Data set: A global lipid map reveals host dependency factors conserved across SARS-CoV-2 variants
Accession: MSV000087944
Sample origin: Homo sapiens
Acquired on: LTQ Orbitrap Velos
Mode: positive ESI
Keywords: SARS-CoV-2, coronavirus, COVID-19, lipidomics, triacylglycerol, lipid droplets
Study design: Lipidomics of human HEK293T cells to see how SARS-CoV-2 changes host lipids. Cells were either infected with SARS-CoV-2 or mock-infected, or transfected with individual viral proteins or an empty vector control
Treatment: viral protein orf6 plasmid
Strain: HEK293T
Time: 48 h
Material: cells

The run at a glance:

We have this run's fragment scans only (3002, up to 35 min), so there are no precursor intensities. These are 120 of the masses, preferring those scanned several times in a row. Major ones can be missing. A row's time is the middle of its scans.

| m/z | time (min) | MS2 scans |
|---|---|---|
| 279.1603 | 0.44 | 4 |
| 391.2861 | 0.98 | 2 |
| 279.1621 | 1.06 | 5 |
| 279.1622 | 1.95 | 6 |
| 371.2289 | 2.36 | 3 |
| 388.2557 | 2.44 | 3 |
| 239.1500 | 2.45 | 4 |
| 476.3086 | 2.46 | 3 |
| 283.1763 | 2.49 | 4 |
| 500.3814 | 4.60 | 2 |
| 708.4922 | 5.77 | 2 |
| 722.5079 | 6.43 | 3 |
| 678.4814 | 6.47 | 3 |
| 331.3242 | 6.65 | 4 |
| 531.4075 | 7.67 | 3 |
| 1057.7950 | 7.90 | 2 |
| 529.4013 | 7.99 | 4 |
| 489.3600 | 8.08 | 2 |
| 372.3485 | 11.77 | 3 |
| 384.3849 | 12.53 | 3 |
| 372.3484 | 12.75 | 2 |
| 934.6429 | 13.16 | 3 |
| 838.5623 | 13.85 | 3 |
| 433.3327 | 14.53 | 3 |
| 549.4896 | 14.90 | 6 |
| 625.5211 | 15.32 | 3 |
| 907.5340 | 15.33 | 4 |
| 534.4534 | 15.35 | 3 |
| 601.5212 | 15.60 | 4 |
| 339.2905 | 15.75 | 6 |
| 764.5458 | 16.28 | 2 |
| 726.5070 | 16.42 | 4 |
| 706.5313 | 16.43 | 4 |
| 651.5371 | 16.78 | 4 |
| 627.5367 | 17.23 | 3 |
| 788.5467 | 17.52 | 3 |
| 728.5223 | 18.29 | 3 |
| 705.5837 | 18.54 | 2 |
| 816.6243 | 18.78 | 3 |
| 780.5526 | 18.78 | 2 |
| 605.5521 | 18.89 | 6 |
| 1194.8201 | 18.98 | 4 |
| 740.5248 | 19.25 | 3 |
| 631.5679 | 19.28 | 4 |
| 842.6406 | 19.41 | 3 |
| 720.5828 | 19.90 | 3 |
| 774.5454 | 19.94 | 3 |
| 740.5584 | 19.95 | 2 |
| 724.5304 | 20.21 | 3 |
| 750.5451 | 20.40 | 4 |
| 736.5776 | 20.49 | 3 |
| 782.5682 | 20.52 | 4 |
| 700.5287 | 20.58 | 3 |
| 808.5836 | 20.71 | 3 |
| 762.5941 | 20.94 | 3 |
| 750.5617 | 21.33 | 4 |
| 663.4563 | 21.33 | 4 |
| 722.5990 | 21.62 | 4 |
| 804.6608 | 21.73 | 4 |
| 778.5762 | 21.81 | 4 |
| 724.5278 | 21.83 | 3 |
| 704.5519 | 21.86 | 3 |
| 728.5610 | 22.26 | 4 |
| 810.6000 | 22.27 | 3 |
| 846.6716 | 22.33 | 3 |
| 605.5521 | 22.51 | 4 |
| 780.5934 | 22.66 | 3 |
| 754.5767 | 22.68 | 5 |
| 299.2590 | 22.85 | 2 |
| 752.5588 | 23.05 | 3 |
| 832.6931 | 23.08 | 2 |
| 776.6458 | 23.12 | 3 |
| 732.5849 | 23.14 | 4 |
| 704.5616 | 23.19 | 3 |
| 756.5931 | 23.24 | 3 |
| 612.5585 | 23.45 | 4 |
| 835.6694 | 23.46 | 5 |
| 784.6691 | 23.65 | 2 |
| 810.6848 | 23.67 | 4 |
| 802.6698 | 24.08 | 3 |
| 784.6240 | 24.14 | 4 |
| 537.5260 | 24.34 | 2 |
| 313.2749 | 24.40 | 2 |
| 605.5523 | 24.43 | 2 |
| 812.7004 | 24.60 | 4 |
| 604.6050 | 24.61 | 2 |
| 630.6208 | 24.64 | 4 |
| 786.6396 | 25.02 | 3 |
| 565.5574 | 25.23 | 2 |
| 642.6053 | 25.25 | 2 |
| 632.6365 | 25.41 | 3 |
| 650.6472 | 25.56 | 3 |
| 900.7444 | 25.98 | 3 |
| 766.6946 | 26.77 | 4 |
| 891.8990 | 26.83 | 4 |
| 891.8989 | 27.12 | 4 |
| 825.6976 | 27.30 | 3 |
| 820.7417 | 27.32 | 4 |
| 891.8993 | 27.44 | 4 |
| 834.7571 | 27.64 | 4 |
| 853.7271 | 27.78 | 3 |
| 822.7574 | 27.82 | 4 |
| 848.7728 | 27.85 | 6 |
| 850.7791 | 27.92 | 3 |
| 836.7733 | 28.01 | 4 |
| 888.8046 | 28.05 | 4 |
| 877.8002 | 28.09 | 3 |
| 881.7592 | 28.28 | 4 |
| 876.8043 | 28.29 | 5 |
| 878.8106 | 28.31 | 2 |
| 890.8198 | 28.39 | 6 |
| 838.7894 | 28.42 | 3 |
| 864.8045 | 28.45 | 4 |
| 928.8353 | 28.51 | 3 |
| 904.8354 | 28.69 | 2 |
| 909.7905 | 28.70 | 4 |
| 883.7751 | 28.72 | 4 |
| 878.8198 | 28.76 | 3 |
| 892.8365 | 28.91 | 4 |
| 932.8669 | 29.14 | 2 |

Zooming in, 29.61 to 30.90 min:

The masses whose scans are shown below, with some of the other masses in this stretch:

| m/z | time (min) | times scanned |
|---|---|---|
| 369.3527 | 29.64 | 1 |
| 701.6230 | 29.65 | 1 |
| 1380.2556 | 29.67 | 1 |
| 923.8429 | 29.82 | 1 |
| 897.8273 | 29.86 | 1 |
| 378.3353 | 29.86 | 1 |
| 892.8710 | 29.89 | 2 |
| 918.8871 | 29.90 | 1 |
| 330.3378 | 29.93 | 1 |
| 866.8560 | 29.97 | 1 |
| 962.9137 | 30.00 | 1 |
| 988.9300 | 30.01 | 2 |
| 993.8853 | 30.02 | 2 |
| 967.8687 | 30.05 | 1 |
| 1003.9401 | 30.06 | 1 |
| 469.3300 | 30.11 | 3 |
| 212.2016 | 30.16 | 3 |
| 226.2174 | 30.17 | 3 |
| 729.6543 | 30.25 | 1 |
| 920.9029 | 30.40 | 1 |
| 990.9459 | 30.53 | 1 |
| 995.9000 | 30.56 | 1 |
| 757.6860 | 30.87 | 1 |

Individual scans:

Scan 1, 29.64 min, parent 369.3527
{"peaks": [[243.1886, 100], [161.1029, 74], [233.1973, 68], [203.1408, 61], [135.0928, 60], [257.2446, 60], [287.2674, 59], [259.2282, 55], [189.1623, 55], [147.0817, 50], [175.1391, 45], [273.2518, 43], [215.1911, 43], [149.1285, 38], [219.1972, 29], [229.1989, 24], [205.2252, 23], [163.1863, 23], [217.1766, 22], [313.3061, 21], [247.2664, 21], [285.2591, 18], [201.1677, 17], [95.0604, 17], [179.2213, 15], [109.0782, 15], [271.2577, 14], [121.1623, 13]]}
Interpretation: The ion is C27H45+. A better scan would help confirm this. Much of the strong signal is not assigned to this ion.

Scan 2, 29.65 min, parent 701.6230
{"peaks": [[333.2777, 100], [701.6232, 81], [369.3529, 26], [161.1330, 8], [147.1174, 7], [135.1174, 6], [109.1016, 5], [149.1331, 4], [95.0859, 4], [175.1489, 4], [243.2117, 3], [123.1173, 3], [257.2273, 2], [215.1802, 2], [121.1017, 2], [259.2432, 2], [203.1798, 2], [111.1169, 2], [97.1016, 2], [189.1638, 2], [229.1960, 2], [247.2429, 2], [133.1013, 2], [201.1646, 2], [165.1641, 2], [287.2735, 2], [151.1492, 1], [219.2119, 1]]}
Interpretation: Tentatively the lipid CE 20:1 (C47H82O2, [M+Na]+). Estimated probability 0.58.
Peak formulas, by exact mass: 701.6232 C47H82NaO2+ precursor; 369.3529 C27H45+; 333.2777 C20H38NaO2+; 175.1489 C13H19+; 161.1330 C12H17+; 149.1331 C11H17+; 147.1174 C11H15+; 135.1174 C10H15+; 109.1016 C8H13+; 95.0859 C7H11+

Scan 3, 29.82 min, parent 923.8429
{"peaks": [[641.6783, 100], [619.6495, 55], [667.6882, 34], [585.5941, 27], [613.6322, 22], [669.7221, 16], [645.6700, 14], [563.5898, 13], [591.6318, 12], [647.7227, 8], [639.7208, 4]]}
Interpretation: Best ion formula, uncertain: C59H112NaO5+. This ion alone may not settle the call.

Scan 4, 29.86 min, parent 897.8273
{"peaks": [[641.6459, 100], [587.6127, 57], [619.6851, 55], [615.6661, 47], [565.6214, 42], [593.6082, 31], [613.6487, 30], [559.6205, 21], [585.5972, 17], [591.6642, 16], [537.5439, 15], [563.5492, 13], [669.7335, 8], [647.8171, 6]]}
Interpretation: Best ion formula, uncertain: C57H110NaO5+. This ion alone may not settle the call.

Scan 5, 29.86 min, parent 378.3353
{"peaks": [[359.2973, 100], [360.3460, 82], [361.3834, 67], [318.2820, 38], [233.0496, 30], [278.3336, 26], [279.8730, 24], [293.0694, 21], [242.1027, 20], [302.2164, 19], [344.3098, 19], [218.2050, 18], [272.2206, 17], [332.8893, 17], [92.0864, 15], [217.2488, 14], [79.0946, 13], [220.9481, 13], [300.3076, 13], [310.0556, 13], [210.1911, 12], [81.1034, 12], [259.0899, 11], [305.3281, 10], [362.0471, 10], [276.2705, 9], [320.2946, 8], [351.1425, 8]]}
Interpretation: The ion is C22H45NNaO2+. This ion alone may not settle the call. Much of the strong signal is not assigned to this ion.

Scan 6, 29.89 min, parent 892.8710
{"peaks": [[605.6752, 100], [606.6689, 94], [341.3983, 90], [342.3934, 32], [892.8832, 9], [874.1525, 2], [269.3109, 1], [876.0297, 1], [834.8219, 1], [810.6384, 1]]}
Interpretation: Best ion formula, uncertain: C57H114NO5+. A better scan would help confirm this.

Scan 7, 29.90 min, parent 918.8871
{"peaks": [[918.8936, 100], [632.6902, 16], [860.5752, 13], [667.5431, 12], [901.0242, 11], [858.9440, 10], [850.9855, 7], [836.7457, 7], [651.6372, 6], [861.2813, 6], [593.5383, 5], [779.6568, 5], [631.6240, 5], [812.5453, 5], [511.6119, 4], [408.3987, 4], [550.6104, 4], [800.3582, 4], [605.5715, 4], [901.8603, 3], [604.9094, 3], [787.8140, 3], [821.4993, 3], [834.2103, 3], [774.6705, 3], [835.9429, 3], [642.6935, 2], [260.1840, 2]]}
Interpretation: Best ion formula, uncertain: C59H116NO5+. A better scan would help confirm this.

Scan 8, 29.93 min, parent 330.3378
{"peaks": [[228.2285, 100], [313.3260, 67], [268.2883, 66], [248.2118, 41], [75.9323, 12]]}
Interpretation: The ion is C20H44NO2+. Much of the strong signal is not assigned to this ion.

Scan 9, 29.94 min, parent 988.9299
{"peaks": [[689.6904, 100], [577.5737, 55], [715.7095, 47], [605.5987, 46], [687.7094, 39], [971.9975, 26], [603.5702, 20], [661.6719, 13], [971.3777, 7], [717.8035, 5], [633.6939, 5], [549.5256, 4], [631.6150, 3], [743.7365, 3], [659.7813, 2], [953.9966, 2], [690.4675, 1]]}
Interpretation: Best ion formula, uncertain: C63H122NO6+.

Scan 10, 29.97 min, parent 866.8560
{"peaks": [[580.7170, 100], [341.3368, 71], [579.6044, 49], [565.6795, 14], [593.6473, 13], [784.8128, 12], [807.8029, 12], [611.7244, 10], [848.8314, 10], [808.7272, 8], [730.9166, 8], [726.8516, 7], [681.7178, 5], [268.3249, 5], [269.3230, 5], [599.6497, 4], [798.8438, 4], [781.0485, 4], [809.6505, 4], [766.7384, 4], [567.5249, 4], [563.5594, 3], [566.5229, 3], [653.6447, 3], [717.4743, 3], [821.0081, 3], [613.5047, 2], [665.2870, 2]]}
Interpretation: Best ion formula, uncertain: C55H112NO5+. A better scan would help confirm this.

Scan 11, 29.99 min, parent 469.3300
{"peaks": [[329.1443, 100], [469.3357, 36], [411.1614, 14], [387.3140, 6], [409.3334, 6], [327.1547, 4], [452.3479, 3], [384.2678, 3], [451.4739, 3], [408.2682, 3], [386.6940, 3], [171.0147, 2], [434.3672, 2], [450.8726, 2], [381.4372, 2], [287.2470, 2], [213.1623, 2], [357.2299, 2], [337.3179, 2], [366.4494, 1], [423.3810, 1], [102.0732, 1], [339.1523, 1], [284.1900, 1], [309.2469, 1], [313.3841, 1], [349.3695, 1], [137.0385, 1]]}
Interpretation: Best ion formula, uncertain: C28H46NaO4+. A better scan would help confirm this. Much of the strong signal is not assigned to this ion.

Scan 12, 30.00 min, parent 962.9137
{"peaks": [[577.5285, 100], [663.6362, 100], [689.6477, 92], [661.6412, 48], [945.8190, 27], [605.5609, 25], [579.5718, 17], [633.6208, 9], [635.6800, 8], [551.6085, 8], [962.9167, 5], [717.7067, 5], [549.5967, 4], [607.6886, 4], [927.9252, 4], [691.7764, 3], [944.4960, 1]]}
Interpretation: The ion is C61H120NO6+.

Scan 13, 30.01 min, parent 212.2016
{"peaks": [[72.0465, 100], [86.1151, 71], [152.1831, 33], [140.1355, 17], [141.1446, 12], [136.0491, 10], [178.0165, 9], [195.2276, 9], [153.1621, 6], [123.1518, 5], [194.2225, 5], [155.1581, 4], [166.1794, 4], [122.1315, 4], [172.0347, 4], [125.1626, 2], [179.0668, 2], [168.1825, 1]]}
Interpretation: Best ion formula, uncertain: C13H26NO+. Much of the strong signal is not assigned to this ion.

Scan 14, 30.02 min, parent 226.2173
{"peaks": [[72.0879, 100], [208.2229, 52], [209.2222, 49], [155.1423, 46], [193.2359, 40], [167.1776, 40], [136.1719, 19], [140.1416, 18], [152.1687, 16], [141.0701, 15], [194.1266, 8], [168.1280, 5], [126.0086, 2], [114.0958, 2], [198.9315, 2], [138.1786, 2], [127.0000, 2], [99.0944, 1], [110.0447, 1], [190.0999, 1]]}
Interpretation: Best ion formula, uncertain: C14H28NO+. A better scan would help confirm this. Much of the strong signal is not assigned to this ion.

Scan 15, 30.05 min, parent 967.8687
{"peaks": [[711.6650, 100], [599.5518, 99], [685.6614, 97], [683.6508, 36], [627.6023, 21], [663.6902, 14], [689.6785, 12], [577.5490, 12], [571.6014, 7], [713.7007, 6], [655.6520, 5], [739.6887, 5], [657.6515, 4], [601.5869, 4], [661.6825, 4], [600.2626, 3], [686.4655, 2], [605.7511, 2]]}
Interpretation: The ion is C61H116NaO6+. This ion alone may not settle the call.

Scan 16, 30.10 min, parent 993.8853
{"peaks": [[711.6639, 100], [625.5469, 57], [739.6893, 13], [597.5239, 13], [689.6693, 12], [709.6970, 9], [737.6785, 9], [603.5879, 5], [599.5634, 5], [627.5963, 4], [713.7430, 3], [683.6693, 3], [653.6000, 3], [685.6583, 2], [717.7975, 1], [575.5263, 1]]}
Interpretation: Best ion formula, uncertain: C63H118NaO6+.
Peak formulas, by exact mass: 737.6785 C48H90NaO3+; 711.6639 C46H88NaO3+; 599.5634 C37H75O5+; 597.5239 C38H70NaO3+

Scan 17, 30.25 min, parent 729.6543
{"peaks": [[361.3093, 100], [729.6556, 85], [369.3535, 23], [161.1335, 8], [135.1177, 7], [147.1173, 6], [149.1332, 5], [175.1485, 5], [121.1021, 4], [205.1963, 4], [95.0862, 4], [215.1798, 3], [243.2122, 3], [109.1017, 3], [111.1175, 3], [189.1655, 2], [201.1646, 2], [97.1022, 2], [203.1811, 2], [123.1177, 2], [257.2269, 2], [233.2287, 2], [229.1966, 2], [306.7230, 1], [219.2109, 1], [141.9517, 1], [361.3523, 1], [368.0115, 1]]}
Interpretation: Tentatively the lipid CE 22:1 (C49H86O2, [M+Na]+). Estimated probability 0.66.
Peak formulas, by exact mass: 729.6556 C49H86NaO2+ precursor; 369.3535 C27H45+; 361.3093 C22H42NaO2+; 175.1485 C13H19+; 161.1335 C12H17+; 149.1332 C11H17+; 147.1173 C11H15+; 135.1177 C10H15+; 121.1021 C9H13+

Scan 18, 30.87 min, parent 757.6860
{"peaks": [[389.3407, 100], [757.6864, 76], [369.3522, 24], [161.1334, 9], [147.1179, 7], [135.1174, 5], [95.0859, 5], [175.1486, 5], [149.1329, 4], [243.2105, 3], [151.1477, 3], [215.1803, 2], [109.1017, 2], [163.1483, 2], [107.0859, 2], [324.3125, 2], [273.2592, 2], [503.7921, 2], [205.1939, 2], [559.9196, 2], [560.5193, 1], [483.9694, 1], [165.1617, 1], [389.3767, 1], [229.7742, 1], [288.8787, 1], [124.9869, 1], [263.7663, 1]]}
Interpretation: Tentatively the lipid CE 24:1 (C51H90O2, [M+Na]+). Estimated probability 0.68.
Peak formulas, by exact mass: 757.6864 C51H90NaO2+ precursor; 389.3407 C24H46NaO2+; 369.3522 C27H45+; 175.1486 C13H19+; 161.1334 C12H17+; 149.1329 C11H17+; 147.1179 C11H15+; 135.1174 C10H15+; 95.0859 C7H11+

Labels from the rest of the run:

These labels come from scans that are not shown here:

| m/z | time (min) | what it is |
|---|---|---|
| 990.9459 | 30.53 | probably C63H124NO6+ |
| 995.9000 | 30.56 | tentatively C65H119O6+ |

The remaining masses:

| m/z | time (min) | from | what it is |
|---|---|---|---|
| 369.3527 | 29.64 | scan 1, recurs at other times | probably C27H45+ (the spectrum may be mixed) (perhaps background, or a peak's tail) |
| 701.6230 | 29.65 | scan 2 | tentatively CE 20:1, C47H82O2 [M+Na]+ |
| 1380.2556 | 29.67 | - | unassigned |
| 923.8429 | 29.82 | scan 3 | tentatively C59H112NaO5+ |
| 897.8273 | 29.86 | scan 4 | tentatively C57H110NaO5+ |
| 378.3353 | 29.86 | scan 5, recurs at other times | probably C22H45NNaO2+ (the spectrum may be mixed) (perhaps background, or a peak's tail) |
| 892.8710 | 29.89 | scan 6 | tentatively C57H114NO5+ |
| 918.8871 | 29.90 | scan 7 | tentatively C59H116NO5+ |
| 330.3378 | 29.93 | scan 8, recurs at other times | probably C20H44NO2+ (the spectrum may be mixed) (perhaps background, or a peak's tail) |
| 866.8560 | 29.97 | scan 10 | tentatively C55H112NO5+ |
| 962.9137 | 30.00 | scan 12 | probably C61H120NO6+ |
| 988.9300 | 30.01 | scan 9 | tentatively C63H122NO6+ |
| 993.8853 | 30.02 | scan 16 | tentatively C63H118NaO6+ |
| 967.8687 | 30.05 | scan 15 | probably C61H116NaO6+ |
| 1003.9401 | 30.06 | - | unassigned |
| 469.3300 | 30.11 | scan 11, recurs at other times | tentatively C28H46NaO4+ (the spectrum may be mixed) (perhaps background, or a peak's tail) |
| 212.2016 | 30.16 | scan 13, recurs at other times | tentatively C13H26NO+ (the spectrum may be mixed) (perhaps background, or a peak's tail) |
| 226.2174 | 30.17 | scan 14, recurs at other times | tentatively C14H28NO+ (the spectrum may be mixed) (perhaps background, or a peak's tail) |
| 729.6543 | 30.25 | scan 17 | tentatively CE 22:1, C49H86O2 [M+Na]+ |
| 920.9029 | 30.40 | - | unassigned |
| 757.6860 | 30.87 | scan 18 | tentatively CE 24:1, C51H90O2 [M+Na]+ |